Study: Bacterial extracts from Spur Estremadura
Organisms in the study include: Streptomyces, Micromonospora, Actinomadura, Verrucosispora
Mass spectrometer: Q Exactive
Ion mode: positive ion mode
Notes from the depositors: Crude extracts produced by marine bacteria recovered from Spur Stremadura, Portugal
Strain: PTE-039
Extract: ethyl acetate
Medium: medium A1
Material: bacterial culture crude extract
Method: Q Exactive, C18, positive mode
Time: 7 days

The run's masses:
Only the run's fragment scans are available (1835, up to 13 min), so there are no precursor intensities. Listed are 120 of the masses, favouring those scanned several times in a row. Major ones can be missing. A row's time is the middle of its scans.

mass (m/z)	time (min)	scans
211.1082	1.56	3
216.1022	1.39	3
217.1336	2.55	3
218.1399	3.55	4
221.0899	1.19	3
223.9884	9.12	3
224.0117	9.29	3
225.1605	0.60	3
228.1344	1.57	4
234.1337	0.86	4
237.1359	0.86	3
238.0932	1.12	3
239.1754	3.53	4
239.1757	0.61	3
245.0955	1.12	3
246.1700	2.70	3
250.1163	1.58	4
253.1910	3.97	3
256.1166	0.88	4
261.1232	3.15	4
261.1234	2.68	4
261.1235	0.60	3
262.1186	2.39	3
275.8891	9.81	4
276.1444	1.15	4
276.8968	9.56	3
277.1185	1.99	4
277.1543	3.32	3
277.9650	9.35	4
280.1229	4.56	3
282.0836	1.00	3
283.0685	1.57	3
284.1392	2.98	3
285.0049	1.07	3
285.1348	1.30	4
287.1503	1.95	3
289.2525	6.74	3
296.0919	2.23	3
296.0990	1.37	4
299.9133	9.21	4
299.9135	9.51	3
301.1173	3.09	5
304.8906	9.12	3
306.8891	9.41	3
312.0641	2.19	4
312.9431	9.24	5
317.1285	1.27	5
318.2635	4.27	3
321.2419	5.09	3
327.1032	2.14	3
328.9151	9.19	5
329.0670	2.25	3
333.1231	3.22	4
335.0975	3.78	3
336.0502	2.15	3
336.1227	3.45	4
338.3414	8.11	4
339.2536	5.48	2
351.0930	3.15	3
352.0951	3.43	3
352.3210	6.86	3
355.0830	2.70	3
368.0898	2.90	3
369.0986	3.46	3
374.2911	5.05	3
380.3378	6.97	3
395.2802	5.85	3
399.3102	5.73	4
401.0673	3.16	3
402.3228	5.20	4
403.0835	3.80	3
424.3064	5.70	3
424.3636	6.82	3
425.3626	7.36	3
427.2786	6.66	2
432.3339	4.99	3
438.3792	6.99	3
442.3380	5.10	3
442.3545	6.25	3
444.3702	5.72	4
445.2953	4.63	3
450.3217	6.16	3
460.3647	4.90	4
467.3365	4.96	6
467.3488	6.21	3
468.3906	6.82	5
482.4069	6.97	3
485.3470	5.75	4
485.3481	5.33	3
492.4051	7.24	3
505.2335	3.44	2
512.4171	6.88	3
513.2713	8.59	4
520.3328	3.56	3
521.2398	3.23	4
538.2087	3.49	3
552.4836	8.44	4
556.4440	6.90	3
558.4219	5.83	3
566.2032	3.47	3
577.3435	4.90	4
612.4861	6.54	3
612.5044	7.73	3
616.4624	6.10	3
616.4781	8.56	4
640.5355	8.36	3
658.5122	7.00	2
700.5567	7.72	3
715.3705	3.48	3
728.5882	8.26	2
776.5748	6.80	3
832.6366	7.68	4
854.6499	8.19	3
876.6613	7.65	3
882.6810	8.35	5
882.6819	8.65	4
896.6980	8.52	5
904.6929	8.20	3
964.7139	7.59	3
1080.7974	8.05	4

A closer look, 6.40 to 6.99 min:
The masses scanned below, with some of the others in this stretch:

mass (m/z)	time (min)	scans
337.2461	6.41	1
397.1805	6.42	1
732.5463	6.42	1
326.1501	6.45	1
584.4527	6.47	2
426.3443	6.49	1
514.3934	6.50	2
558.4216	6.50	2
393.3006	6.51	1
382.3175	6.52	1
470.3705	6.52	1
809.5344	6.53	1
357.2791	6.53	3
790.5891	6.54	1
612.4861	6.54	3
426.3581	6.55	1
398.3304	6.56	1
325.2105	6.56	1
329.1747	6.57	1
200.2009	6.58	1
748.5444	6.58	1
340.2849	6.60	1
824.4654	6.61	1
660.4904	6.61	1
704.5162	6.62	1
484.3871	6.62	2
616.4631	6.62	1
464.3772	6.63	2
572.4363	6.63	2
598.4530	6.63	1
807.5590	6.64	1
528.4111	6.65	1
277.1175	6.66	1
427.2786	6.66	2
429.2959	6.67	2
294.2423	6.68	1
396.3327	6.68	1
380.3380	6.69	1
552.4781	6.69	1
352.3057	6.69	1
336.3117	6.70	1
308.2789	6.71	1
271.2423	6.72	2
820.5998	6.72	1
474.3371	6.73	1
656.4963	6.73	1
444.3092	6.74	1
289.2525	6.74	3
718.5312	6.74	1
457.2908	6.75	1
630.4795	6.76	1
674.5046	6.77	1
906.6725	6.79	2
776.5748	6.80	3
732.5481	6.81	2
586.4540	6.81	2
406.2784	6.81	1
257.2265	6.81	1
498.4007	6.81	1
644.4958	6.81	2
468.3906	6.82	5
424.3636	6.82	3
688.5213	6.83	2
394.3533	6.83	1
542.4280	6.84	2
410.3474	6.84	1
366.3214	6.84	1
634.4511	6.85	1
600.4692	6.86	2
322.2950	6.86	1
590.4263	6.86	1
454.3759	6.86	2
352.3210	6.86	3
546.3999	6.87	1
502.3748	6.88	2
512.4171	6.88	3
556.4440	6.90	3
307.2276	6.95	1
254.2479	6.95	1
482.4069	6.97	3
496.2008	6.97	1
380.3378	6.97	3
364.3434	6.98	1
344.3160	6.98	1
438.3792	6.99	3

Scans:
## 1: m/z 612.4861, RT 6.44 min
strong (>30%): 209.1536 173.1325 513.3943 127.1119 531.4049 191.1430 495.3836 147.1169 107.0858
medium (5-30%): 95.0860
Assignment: Small ions: 173.1325 C13H17+, 147.1169 C11H15+, 127.1119 C8H15O+, 107.0858 C8H11+, 95.0860 C7H11+.

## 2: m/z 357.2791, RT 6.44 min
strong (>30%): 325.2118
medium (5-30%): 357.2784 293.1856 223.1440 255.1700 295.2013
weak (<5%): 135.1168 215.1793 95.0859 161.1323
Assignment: Tentative composition C24H37O2+. Much of the strong signal is not assigned to this ion.

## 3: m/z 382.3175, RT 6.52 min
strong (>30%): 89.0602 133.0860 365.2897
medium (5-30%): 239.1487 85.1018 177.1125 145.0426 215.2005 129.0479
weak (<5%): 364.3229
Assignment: Ion C19H44NO6+, likely [M+NH4]+ of C19H40O6; structure open. (p = 0.98).
Peak assignments: m/z 85.1018 C6H13+ | m/z 89.0602 C4H9O2+ | m/z 133.0860 C6H13O3+ | m/z 177.1125 C8H17O4+ | m/z 239.1487 C10H23O6+ | m/z 365.2897 C19H41O6+

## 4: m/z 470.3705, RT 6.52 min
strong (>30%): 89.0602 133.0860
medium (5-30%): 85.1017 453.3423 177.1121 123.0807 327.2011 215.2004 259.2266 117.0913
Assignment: [M+NH4]+ of C23H48O8; best candidate, uncertain: CCCCCCCCCOCCOCCOCCOCCOCCOCCOCCO. (p = 0.60).
Peak assignments: m/z 85.1017 C6H13+ | m/z 89.0602 C4H9O2+ | m/z 117.0913 C6H13O2+ | m/z 123.0807 C8H11O+ | m/z 133.0860 C6H13O3+ | m/z 177.1121 C8H17O4+ | m/z 215.2004 C13H27O2+ | m/z 327.2011 C14H31O8+ | m/z 453.3423 C23H49O8+
Ranked candidates for C23H48O8 [M+NH4]+: CCCCCCCCCOCCOCCOCCOCCOCCOCCOCCO (60%) | other (40%)

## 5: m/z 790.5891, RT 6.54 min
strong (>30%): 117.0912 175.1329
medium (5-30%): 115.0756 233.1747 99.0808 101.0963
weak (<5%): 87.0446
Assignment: [M+NH4]+ of C39H80O14, probably CC(O)COC(C)COC(C)COC(C)COC(C)COC(C)COC(C)COC(C)COC(C)COC(C)COC(C)COC(C)COC(C)CO. (p = 0.76).
Peak assignments: m/z 87.0446 C4H7O2+ | m/z 99.0808 C6H11O+ | m/z 101.0963 C6H13O+ | m/z 115.0756 C6H11O2+ | m/z 117.0912 C6H13O2+ | m/z 175.1329 C9H19O3+ | m/z 233.1747 C12H25O4+
Ranked candidates for C39H80O14 [M+NH4]+: CC(O)COC(C)COC(C)COC(C)COC(C)COC(C)COC(C)COC(C)COC(C)COC(C)COC(C)COC(C)COC(C)CO (76%) | other (24%)

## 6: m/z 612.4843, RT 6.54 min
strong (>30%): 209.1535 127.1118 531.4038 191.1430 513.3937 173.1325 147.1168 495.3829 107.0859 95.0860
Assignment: Candidate ion formulas, none certain: C35H66NO7+ 0.81. Under C35H66NO7+: fragment formulas: 531.4038 C33H55O5+, 513.3937 C33H53O4+, 495.3829 C33H51O3+, 209.1535 C13H21O2+, 191.1430 C13H19O+, 173.1325 C13H17+, 147.1168 C11H15+, 127.1118 C8H15O+, 107.0859 C8H11+, 95.0860 C7H11+.

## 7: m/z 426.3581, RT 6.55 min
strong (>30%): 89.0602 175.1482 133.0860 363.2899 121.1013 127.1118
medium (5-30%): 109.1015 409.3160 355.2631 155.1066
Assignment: Tentative composition C25H48NO4+. (p = 0.59).
Peak assignments: m/z 109.1015 C8H13+ | m/z 121.1013 C9H13+ | m/z 127.1118 C8H15O+ | m/z 155.1066 C9H15O2+ | m/z 175.1482 C13H19+ | m/z 363.2899 C23H39O3+
Ranked candidates for C25H44O4 [M+NH4]+: CCC1C(O)C2C3CCC(C(C)CCO)C3(C)CC(O)C2C2(C)CCC(O)CC12 (14%) | other (86%)

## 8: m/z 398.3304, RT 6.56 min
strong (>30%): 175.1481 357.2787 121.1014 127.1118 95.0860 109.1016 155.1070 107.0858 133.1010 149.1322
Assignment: Small ions: 155.1070 C9H15O2+, 149.1322 C11H17+, 133.1010 C10H13+, 127.1118 C8H15O+, 121.1014 C9H13+, 109.1016 C8H13+, 107.0858 C8H11+, 95.0860 C7H11+.

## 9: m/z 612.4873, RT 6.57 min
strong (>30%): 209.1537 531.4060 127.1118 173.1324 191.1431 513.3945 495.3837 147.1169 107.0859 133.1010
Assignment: Small ions: 173.1324 C13H17+, 147.1169 C11H15+, 133.1010 C10H13+, 127.1118 C8H15O+, 107.0859 C8H11+.

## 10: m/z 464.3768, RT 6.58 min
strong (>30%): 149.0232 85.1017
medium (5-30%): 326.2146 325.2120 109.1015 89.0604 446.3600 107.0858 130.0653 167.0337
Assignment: Small ions: 130.0653 C9H8N+, 109.1015 C8H13+, 107.0858 C8H11+, 89.0604 C4H9O2+, 85.1017 C6H13+. Candidate ion formulas, none certain: C25H54NO4S+ 0.16.

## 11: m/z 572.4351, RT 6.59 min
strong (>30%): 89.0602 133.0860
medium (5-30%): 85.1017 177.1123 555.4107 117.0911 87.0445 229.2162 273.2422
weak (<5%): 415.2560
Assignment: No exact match. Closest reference: Polidocanol, CCCCCCCCCCCCOCCOCCOCCOCCOCCOCCOCCOCCOCCO ([M+NH4]+ 600.4681), shifted by -28.0313 (-C2H4). Formula C28H58O10, [M+NH4]+. Probably C2H4 fewer (chain two carbons shorter); the site is not known. The link is tentative.
Peak assignments: m/z 85.1017 C6H13+ | m/z 87.0445 C4H7O2+ | m/z 89.0602 C4H9O2+ | m/z 117.0911 C6H13O2+ | m/z 133.0860 C6H13O3+ | m/z 177.1123 C8H17O4+ | m/z 229.2162 C14H29O2+ | m/z 273.2422 C16H33O3+ | m/z 555.4107 C28H59O10+

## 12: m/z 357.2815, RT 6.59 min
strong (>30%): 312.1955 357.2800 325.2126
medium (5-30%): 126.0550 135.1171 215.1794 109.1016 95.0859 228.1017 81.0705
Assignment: Small ions: 135.1171 C10H15+, 126.0550 C6H8NO2+, 109.1016 C8H13+, 95.0859 C7H11+, 81.0705 C6H9+.

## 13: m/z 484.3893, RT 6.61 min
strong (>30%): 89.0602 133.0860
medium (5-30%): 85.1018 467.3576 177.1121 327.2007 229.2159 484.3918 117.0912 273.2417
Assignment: Small ions: 133.0860 C6H13O3+, 117.0912 C6H13O2+, 89.0602 C4H9O2+, 85.1018 C6H13+.

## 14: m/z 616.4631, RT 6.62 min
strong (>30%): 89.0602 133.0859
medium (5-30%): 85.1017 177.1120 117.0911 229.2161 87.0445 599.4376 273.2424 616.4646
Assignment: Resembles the [M+NH4]+ spectrum of Polidocanol (CCCCCCCCCCCCOCCOCCOCCOCCOCCOCCOCCOCCOCCO, m/z 600.4681); the precursor differs by +O. Ion C30H66NO11+, neutral C30H62O11. Probably an extra oxygen (hydroxylated or oxidized form); the site is not known. The link is tentative.
Peak assignments: m/z 85.1017 C6H13+ | m/z 87.0445 C4H7O2+ | m/z 89.0602 C4H9O2+ | m/z 117.0911 C6H13O2+ | m/z 133.0859 C6H13O3+ | m/z 177.1120 C8H17O4+ | m/z 229.2161 C14H29O2+ | m/z 273.2424 C16H33O3+ | m/z 599.4376 C30H63O11+ | m/z 616.4646 C30H66NO11+ precursor

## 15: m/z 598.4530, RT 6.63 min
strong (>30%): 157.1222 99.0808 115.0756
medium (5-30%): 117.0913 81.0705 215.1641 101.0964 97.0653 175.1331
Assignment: Ion C30H64NO10+, likely [M+NH4]+ of C30H60O10; structure open. (p = 0.90).
Peak assignments: m/z 81.0705 C6H9+ | m/z 97.0653 C6H9O+ | m/z 99.0808 C6H11O+ | m/z 101.0964 C6H13O+ | m/z 115.0756 C6H11O2+ | m/z 117.0913 C6H13O2+ | m/z 157.1222 C9H17O2+ | m/z 175.1331 C9H19O3+ | m/z 215.1641 C12H23O3+
Ranked candidates for C30H60O10 [M+NH4]+: C=CCOCC(C)OCC(C)OCC(C)OCC(C)OCC(C)OCC(C)OCC(C)OCC(C)OCC(C)O (in silico) (16%) | C=CCOC(C)COC(C)COC(C)COC(C)COC(C)COC(C)COC(C)COC(C)COC(C)CO (in silico) (4%) | 1,5,9,13,17,21,25,29,33,37-decaoxacyclotetracontane, C1COCCCOCCCOCCCOCCCOCCCOCCCOCCCOCCCOCCCOC1 (3%) | other (77%)

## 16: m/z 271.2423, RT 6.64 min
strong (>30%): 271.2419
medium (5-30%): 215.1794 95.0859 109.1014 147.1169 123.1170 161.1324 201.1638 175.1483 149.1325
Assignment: The ion is C20H31+. (p = 1.00).
Peak assignments: m/z 95.0859 C7H11+ | m/z 109.1014 C8H13+ | m/z 123.1170 C9H15+ | m/z 147.1169 C11H15+ | m/z 149.1325 C11H17+ | m/z 161.1324 C12H17+ | m/z 175.1483 C13H19+ | m/z 201.1638 C15H21+ | m/z 215.1794 C16H23+ | m/z 271.2419 C20H31+ precursor

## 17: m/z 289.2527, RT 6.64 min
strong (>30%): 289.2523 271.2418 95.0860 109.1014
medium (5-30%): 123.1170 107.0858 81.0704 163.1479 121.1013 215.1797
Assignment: The ion is C20H33O+. (p = 1.00).
Peak assignments: m/z 81.0704 C6H9+ | m/z 95.0860 C7H11+ | m/z 107.0858 C8H11+ | m/z 109.1014 C8H13+ | m/z 121.1013 C9H13+ | m/z 123.1170 C9H15+ | m/z 163.1479 C12H19+ | m/z 215.1797 C16H23+ | m/z 271.2418 C20H31+ | m/z 289.2523 C20H33O+ precursor

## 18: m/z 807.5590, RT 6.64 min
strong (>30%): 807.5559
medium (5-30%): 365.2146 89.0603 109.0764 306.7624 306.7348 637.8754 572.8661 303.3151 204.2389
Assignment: Small ions: 109.0764 C6H9N2+, 89.0603 C4H9O2+.

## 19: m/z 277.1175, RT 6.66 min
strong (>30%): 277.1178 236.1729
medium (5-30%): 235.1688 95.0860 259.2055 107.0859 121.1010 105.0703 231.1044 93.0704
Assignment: Small ions: 121.1010 C9H13+, 107.0859 C8H11+, 105.0703 C8H9+, 95.0860 C7H11+, 93.0704 C7H9+.

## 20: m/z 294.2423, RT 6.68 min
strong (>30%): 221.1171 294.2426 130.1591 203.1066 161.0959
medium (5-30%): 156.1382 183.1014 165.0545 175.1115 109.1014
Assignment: The ion is C18H32NO2+. A better scan would help confirm this.

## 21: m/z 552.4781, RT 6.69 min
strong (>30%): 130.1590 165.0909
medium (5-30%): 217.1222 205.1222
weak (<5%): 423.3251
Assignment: Tentative composition C37H62NO2+. (p = 0.59).
Peak assignments: m/z 130.1590 C8H20N+ | m/z 165.0909 C10H13O2+ | m/z 205.1222 C13H17O2+ | m/z 217.1222 C14H17O2+ | m/z 423.3251 C29H43O2+

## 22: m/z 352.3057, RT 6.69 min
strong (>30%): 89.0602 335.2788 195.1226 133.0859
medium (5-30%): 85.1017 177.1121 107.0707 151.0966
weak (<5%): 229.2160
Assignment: Ion C18H42NO5+, likely [M+NH4]+ of C18H38O5; structure open. (p = 0.99).
Peak assignments: m/z 85.1017 C6H13+ | m/z 107.0707 C4H11O3+ | m/z 151.0966 C6H15O4+ | m/z 195.1226 C8H19O5+ | m/z 335.2788 C18H39O5+
Ranked candidates for C18H38O5 [M+NH4]+: 2-[2-[2-(2-decoxyethoxy)ethoxy]ethoxy]ethanol, CCCCCCCCCCOCCOCCOCCOCCO (37%) | 2-[2-[2-[2-(8-methylnonoxy)ethoxy]ethoxy]ethoxy]ethanol, CC(C)CCCCCCCOCCOCCOCCOCCO (5%) | other (58%)

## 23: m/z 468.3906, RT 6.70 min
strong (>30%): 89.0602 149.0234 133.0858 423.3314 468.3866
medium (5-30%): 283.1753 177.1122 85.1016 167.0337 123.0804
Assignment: Ion C24H54NO7+, likely [M+NH4]+ of C24H50O7; structure open. (p = 0.93).
Peak assignments: m/z 85.1016 C6H13+ | m/z 123.0804 C8H11O+ | m/z 283.1753 C12H27O7+ | m/z 423.3314 C22H47O7+ | m/z 468.3866 C24H54NO7+ precursor
Ranked candidates for C24H50O7 [M+NH4]+: Hexaethylene glycol monododecyl ether, CCCCCCCCCCCCOCCOCCOCCOCCOCCOCCO (35%) | CCCCCCCCCCOCCOCCOCCOCCOCCOCCOCC (15%) | other (50%)

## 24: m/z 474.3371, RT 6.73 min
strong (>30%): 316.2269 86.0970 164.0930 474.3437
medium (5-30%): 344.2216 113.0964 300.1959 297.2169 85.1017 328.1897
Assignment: Small ions: 164.0930 C7H10N5+, 113.0964 C7H13O+, 86.0970 C5H12N+, 85.1017 C6H13+.

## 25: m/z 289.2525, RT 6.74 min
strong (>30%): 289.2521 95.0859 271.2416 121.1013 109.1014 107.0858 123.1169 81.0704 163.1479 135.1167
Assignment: The ion is C20H33O+. (p = 1.00).
Peak assignments: m/z 81.0704 C6H9+ | m/z 95.0859 C7H11+ | m/z 107.0858 C8H11+ | m/z 109.1014 C8H13+ | m/z 121.1013 C9H13+ | m/z 123.1169 C9H15+ | m/z 135.1167 C10H15+ | m/z 163.1479 C12H19+ | m/z 271.2416 C20H31+ | m/z 289.2521 C20H33O+ precursor

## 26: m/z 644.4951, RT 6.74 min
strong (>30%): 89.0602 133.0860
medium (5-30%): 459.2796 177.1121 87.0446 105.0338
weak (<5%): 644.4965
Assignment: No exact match. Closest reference: Polidocanol, CCCCCCCCCCCCOCCOCCOCCOCCOCCOCCOCCOCCOCCO ([M+NH4]+ 600.4681), shifted by +44.0262 (+C2H4O). That gives C32H66O11 ([M+NH4]+). The link is tentative.
Peak assignments: m/z 87.0446 C4H7O2+ | m/z 89.0602 C4H9O2+ | m/z 133.0860 C6H13O3+ | m/z 177.1121 C8H17O4+ | m/z 459.2796 C20H43O11+ | m/z 644.4965 C32H70NO11+ precursor

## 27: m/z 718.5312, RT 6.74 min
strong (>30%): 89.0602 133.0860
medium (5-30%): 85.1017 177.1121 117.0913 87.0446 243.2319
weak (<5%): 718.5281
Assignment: Ion C35H76NO13+, likely [M+NH4]+ of C35H72O13; structure open. (p = 0.97).
Peak assignments: m/z 85.1017 C6H13+ | m/z 87.0446 C4H7O2+ | m/z 89.0602 C4H9O2+ | m/z 117.0913 C6H13O2+ | m/z 133.0860 C6H13O3+ | m/z 177.1121 C8H17O4+ | m/z 243.2319 C15H31O2+ | m/z 718.5281 C35H76NO13+ precursor
Ranked candidates for C35H72O13 [M+NH4]+: CCCCCCCCCCCOCCOCCOCCOCCOCCOCCOCCOCCOCCOCCOCCOCCO (48%) | other (52%)

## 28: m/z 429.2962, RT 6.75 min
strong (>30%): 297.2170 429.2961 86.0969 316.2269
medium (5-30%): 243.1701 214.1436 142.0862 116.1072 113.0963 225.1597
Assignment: Ion C22H41N2O6+, likely [M+H]+ of C22H40N2O6; structure open. (p = 0.74).
Peak assignments: m/z 86.0969 C5H12N+ | m/z 113.0963 C7H13O+ | m/z 116.1072 C6H14NO+ | m/z 142.0862 C7H12NO2+ | m/z 214.1436 C11H20NO3+ | m/z 225.1597 C12H21N2O2+ | m/z 243.1701 C12H23N2O3+ | m/z 297.2170 C16H29N2O3+ | m/z 316.2269 C20H30NO2+ | m/z 429.2961 C22H41N2O6+ precursor

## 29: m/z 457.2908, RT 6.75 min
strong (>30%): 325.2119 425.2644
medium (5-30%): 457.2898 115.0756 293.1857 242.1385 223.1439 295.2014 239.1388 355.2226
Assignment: Tentative composition C23H41N2O7+. (p = 0.68).
Peak assignments: m/z 115.0756 C6H11O2+ | m/z 223.1439 C12H19N2O2+ | m/z 239.1388 C12H19N2O3+ | m/z 242.1385 C12H20NO4+ | m/z 293.1857 C16H25N2O3+ | m/z 295.2014 C16H27N2O3+ | m/z 325.2119 C17H29N2O4+ | m/z 355.2226 C18H31N2O5+ | m/z 425.2644 C22H37N2O6+ | m/z 457.2898 C23H41N2O7+ precursor

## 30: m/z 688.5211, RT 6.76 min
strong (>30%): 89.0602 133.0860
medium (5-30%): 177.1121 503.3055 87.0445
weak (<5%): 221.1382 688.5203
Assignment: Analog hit: Polidocanol | CCCCCCCCCCCCOCCOCCOCCOCCOCCOCCOCCOCCOCCO | [M+NH4]+ | delta +88.0524 | +C4H8O2. Likely C34H70O12, observed as [M+NH4]+. The scaffold is a hypothesis.
Peak assignments: m/z 87.0445 C4H7O2+ | m/z 89.0602 C4H9O2+ | m/z 133.0860 C6H13O3+ | m/z 177.1121 C8H17O4+ | m/z 221.1382 C10H21O5+ | m/z 503.3055 C22H47O12+ | m/z 688.5203 C34H74NO12+ precursor

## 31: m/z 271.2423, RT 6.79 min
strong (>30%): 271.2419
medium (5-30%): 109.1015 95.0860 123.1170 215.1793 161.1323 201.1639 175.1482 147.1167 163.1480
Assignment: The ion is C20H31+. (p = 1.00).
Peak assignments: m/z 95.0860 C7H11+ | m/z 109.1015 C8H13+ | m/z 123.1170 C9H15+ | m/z 147.1167 C11H15+ | m/z 161.1323 C12H17+ | m/z 163.1480 C12H19+ | m/z 175.1482 C13H19+ | m/z 201.1639 C15H21+ | m/z 215.1793 C16H23+ | m/z 271.2419 C20H31+ precursor

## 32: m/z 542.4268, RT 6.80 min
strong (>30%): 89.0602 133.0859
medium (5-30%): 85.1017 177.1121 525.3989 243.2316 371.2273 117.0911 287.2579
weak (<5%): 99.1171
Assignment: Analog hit: Polidocanol | CCCCCCCCCCCCOCCOCCOCCOCCOCCOCCOCCOCCOCCO | [M+NH4]+ | delta -58.0419 | -C3H6O. Formula C27H56O9, [M+NH4]+. The scaffold is a hypothesis.
Peak assignments: m/z 85.1017 C6H13+ | m/z 89.0602 C4H9O2+ | m/z 99.1171 C7H15+ | m/z 117.0911 C6H13O2+ | m/z 133.0859 C6H13O3+ | m/z 177.1121 C8H17O4+ | m/z 243.2316 C15H31O2+ | m/z 371.2273 C16H35O9+ | m/z 525.3989 C27H57O9+

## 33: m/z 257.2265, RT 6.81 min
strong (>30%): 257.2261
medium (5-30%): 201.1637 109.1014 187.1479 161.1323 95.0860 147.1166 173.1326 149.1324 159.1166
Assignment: The ion is C19H29+. (p = 1.00).
Peak assignments: m/z 95.0860 C7H11+ | m/z 109.1014 C8H13+ | m/z 147.1166 C11H15+ | m/z 149.1324 C11H17+ | m/z 159.1166 C12H15+ | m/z 161.1323 C12H17+ | m/z 173.1326 C13H17+ | m/z 187.1479 C14H19+ | m/z 201.1637 C15H21+ | m/z 257.2261 C19H29+ precursor

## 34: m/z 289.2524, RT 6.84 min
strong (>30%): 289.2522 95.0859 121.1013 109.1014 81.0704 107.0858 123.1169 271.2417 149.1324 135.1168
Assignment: The ion is C20H33O+. (p = 1.00).
Peak assignments: m/z 81.0704 C6H9+ | m/z 95.0859 C7H11+ | m/z 107.0858 C8H11+ | m/z 109.1014 C8H13+ | m/z 121.1013 C9H13+ | m/z 123.1169 C9H15+ | m/z 135.1168 C10H15+ | m/z 149.1324 C11H17+ | m/z 271.2417 C20H31+ | m/z 289.2522 C20H33O+ precursor

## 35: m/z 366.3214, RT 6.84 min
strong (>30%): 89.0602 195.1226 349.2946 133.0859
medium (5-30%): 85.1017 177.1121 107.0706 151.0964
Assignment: Ion C19H44NO5+, likely [M+NH4]+ of C19H40O5; structure open. (p = 0.99).
Peak assignments: m/z 85.1017 C6H13+ | m/z 107.0706 C4H11O3+ | m/z 151.0964 C6H15O4+ | m/z 195.1226 C8H19O5+ | m/z 349.2946 C19H41O5+
Ranked candidates for C19H40O5 [M+NH4]+: 2-[2-[2-(2-undecoxyethoxy)ethoxy]ethoxy]ethanol, CCCCCCCCCCCOCCOCCOCCOCCO (49%) | other (51%)

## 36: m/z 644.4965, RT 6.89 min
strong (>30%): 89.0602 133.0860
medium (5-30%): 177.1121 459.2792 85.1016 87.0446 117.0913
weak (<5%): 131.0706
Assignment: Level 3: related to the [M+NH4]+ ion of Polidocanol, CCCCCCCCCCCCOCCOCCOCCOCCOCCOCCOCCOCCOCCO, with +C2H4O (+44.0262 Da). That gives C32H66O11 ([M+NH4]+). The scaffold is a hypothesis.
Peak assignments: m/z 85.1016 C6H13+ | m/z 87.0446 C4H7O2+ | m/z 89.0602 C4H9O2+ | m/z 117.0913 C6H13O2+ | m/z 131.0706 C6H11O3+ | m/z 133.0860 C6H13O3+ | m/z 177.1121 C8H17O4+ | m/z 459.2792 C20H43O11+

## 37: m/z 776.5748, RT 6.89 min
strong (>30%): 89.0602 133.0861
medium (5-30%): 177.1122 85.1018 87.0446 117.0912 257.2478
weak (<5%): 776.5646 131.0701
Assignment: Ion C38H82NO14+, likely [M+NH4]+ of C38H78O14; structure open. (p = 0.91).
Peak assignments: m/z 85.1018 C6H13+ | m/z 87.0446 C4H7O2+ | m/z 89.0602 C4H9O2+ | m/z 117.0912 C6H13O2+ | m/z 131.0701 C6H11O3+ | m/z 133.0861 C6H13O3+ | m/z 177.1122 C8H17O4+ | m/z 257.2478 C16H33O2+ | m/z 776.5646 C38H82NO14+ precursor

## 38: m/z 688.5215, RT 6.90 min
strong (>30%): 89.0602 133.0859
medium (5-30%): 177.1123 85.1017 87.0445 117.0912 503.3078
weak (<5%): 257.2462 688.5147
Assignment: Level 3: related to the [M+NH4]+ ion of Polidocanol, CCCCCCCCCCCCOCCOCCOCCOCCOCCOCCOCCOCCOCCO, with +C4H8O2 (+88.0524 Da). Formula C34H70O12, [M+NH4]+. The link is tentative.
Peak assignments: m/z 85.1017 C6H13+ | m/z 87.0445 C4H7O2+ | m/z 89.0602 C4H9O2+ | m/z 117.0912 C6H13O2+ | m/z 133.0859 C6H13O3+ | m/z 177.1123 C8H17O4+ | m/z 503.3078 C22H47O12+ | m/z 688.5147 C34H74NO12+ precursor

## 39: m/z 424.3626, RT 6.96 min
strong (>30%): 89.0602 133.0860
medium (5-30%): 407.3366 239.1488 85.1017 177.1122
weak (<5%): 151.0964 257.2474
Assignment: [M+NH4]+ of C22H46O6; a weak lead is Laureth-5, CCCCCCCCCCCCOCCOCCOCCOCCOCCO or something close to it. (p = 0.68).
Peak assignments: m/z 85.1017 C6H13+ | m/z 151.0964 C6H15O4+ | m/z 239.1488 C10H23O6+ | m/z 407.3366 C22H47O6+

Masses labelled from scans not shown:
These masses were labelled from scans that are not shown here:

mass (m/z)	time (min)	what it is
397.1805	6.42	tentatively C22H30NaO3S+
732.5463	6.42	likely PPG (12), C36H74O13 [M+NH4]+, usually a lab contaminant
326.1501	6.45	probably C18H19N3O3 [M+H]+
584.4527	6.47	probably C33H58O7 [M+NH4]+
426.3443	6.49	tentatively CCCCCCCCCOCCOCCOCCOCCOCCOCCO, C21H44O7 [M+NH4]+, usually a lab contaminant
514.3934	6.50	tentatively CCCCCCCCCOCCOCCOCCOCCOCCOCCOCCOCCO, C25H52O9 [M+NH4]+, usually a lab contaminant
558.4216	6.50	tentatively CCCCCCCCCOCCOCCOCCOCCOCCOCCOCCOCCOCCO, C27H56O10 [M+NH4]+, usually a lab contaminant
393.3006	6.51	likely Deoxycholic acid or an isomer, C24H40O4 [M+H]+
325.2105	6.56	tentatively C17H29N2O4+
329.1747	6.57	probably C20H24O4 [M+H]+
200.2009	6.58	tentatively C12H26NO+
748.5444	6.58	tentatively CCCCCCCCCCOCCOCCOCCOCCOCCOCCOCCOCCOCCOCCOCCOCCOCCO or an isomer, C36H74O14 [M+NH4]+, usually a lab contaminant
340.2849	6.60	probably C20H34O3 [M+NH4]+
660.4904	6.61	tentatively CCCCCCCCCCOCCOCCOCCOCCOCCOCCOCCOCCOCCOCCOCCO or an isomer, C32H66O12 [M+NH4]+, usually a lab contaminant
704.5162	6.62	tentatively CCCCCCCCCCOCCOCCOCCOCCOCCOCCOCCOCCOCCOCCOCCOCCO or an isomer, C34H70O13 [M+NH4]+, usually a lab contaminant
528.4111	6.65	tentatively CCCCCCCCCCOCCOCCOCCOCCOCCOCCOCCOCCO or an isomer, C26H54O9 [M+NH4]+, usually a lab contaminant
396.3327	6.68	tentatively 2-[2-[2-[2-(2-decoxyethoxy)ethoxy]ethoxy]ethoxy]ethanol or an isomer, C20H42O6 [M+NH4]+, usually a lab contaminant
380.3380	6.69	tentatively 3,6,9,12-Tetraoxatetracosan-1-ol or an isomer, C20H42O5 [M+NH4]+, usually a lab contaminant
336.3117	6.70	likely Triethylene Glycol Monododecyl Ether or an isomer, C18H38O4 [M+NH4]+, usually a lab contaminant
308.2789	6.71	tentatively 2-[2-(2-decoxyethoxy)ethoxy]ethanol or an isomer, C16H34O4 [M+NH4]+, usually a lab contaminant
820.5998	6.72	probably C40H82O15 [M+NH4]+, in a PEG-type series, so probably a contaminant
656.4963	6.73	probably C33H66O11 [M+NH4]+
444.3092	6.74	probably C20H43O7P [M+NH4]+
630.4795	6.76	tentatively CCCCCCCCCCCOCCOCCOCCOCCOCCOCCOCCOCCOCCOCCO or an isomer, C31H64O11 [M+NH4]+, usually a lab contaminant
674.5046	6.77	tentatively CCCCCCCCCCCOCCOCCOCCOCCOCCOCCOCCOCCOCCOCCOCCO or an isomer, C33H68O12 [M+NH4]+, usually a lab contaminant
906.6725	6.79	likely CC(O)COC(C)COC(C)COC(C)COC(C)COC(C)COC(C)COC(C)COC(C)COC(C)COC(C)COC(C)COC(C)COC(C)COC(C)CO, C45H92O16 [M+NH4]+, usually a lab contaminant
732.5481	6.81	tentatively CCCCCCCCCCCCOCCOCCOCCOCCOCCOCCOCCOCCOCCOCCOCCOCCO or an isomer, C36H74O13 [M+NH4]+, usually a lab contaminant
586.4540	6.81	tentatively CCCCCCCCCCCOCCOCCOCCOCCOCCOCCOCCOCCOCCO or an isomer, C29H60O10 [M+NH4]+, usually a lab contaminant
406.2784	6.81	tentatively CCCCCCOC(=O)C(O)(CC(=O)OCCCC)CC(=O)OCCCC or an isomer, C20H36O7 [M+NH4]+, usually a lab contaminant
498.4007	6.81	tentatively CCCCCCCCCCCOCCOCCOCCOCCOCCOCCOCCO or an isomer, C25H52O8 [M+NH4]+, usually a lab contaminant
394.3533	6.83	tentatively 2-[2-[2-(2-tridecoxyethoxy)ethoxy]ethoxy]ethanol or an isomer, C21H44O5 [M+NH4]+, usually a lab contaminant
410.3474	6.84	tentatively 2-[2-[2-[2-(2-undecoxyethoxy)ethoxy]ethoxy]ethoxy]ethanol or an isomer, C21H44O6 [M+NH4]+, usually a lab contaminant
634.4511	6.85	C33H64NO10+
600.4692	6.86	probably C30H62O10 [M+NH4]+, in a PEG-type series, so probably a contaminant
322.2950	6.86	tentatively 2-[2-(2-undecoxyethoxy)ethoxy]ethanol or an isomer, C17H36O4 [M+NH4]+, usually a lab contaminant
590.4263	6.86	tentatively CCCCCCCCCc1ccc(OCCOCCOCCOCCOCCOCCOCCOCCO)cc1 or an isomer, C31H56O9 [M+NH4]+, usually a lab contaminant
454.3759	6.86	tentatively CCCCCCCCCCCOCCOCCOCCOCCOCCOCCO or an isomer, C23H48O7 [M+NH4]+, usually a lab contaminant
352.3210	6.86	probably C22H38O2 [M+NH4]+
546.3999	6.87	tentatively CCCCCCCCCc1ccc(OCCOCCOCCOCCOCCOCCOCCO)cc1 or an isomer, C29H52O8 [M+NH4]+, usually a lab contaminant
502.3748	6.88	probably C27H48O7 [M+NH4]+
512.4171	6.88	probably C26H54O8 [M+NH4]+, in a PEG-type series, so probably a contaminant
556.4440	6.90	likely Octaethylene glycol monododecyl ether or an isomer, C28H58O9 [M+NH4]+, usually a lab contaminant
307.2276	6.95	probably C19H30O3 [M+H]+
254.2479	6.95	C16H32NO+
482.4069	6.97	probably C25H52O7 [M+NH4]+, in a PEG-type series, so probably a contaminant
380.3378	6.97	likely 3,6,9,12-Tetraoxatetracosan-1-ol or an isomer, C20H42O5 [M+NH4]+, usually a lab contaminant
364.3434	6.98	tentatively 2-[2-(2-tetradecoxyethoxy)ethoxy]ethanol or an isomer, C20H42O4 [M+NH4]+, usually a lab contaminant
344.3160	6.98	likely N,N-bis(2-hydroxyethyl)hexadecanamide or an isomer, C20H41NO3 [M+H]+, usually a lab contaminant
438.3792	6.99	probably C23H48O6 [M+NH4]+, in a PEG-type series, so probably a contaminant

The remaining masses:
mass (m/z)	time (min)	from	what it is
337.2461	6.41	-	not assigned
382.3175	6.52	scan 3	probably C19H40O6 [M+NH4]+
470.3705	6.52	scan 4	tentatively CCCCCCCCCOCCOCCOCCOCCOCCOCCOCCO, C23H48O8 [M+NH4]+, usually a lab contaminant
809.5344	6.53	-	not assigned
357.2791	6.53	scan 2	tentatively C24H37O2+ (the spectrum may be mixed)
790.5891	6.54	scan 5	likely CC(O)COC(C)COC(C)COC(C)COC(C)COC(C)COC(C)COC(C)COC(C)COC(C)COC(C)COC(C)COC(C)CO, C39H80O14 [M+NH4]+, usually a lab contaminant
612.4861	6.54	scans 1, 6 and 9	not assigned
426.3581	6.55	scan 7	tentatively C25H48NO4+
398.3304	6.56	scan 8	not assigned
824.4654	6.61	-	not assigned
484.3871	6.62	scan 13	not assigned
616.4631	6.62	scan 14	probably C30H62O11 [M+NH4]+, in a PEG-type series, so probably a contaminant
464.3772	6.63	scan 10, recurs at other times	not assigned (perhaps background, or a peak's tail)
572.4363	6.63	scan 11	probably C28H58O10 [M+NH4]+, in a PEG-type series, so probably a contaminant
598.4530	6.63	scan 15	probably C30H60O10 [M+NH4]+
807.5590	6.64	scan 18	not assigned
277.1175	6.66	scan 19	not assigned
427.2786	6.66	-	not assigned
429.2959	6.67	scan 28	probably C22H40N2O6 [M+H]+
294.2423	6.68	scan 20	probably C18H32NO2+
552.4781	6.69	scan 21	tentatively C37H62NO2+
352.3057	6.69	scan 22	probably C18H38O5 [M+NH4]+
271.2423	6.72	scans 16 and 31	C20H31+
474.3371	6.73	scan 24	not assigned
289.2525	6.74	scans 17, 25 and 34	C20H33O+
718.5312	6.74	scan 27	probably C35H72O13 [M+NH4]+, in a PEG-type series, so probably a contaminant
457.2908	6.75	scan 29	tentatively C23H41N2O7+
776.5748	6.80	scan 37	probably C38H78O14 [M+NH4]+, in a PEG-type series, so probably a contaminant
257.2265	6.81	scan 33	C19H29+
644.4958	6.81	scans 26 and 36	probably C32H66O11 [M+NH4]+, in a PEG-type series, so probably a contaminant
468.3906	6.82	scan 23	probably C24H50O7 [M+NH4]+, in a PEG-type series, so probably a contaminant
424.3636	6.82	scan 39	tentatively Laureth-5 or an isomer, C22H46O6 [M+NH4]+, usually a lab contaminant
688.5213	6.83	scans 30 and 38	probably C34H70O12 [M+NH4]+, in a PEG-type series, so probably a contaminant
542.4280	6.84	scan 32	probably C27H56O9 [M+NH4]+, in a PEG-type series, so probably a contaminant
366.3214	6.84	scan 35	probably C19H40O5 [M+NH4]+
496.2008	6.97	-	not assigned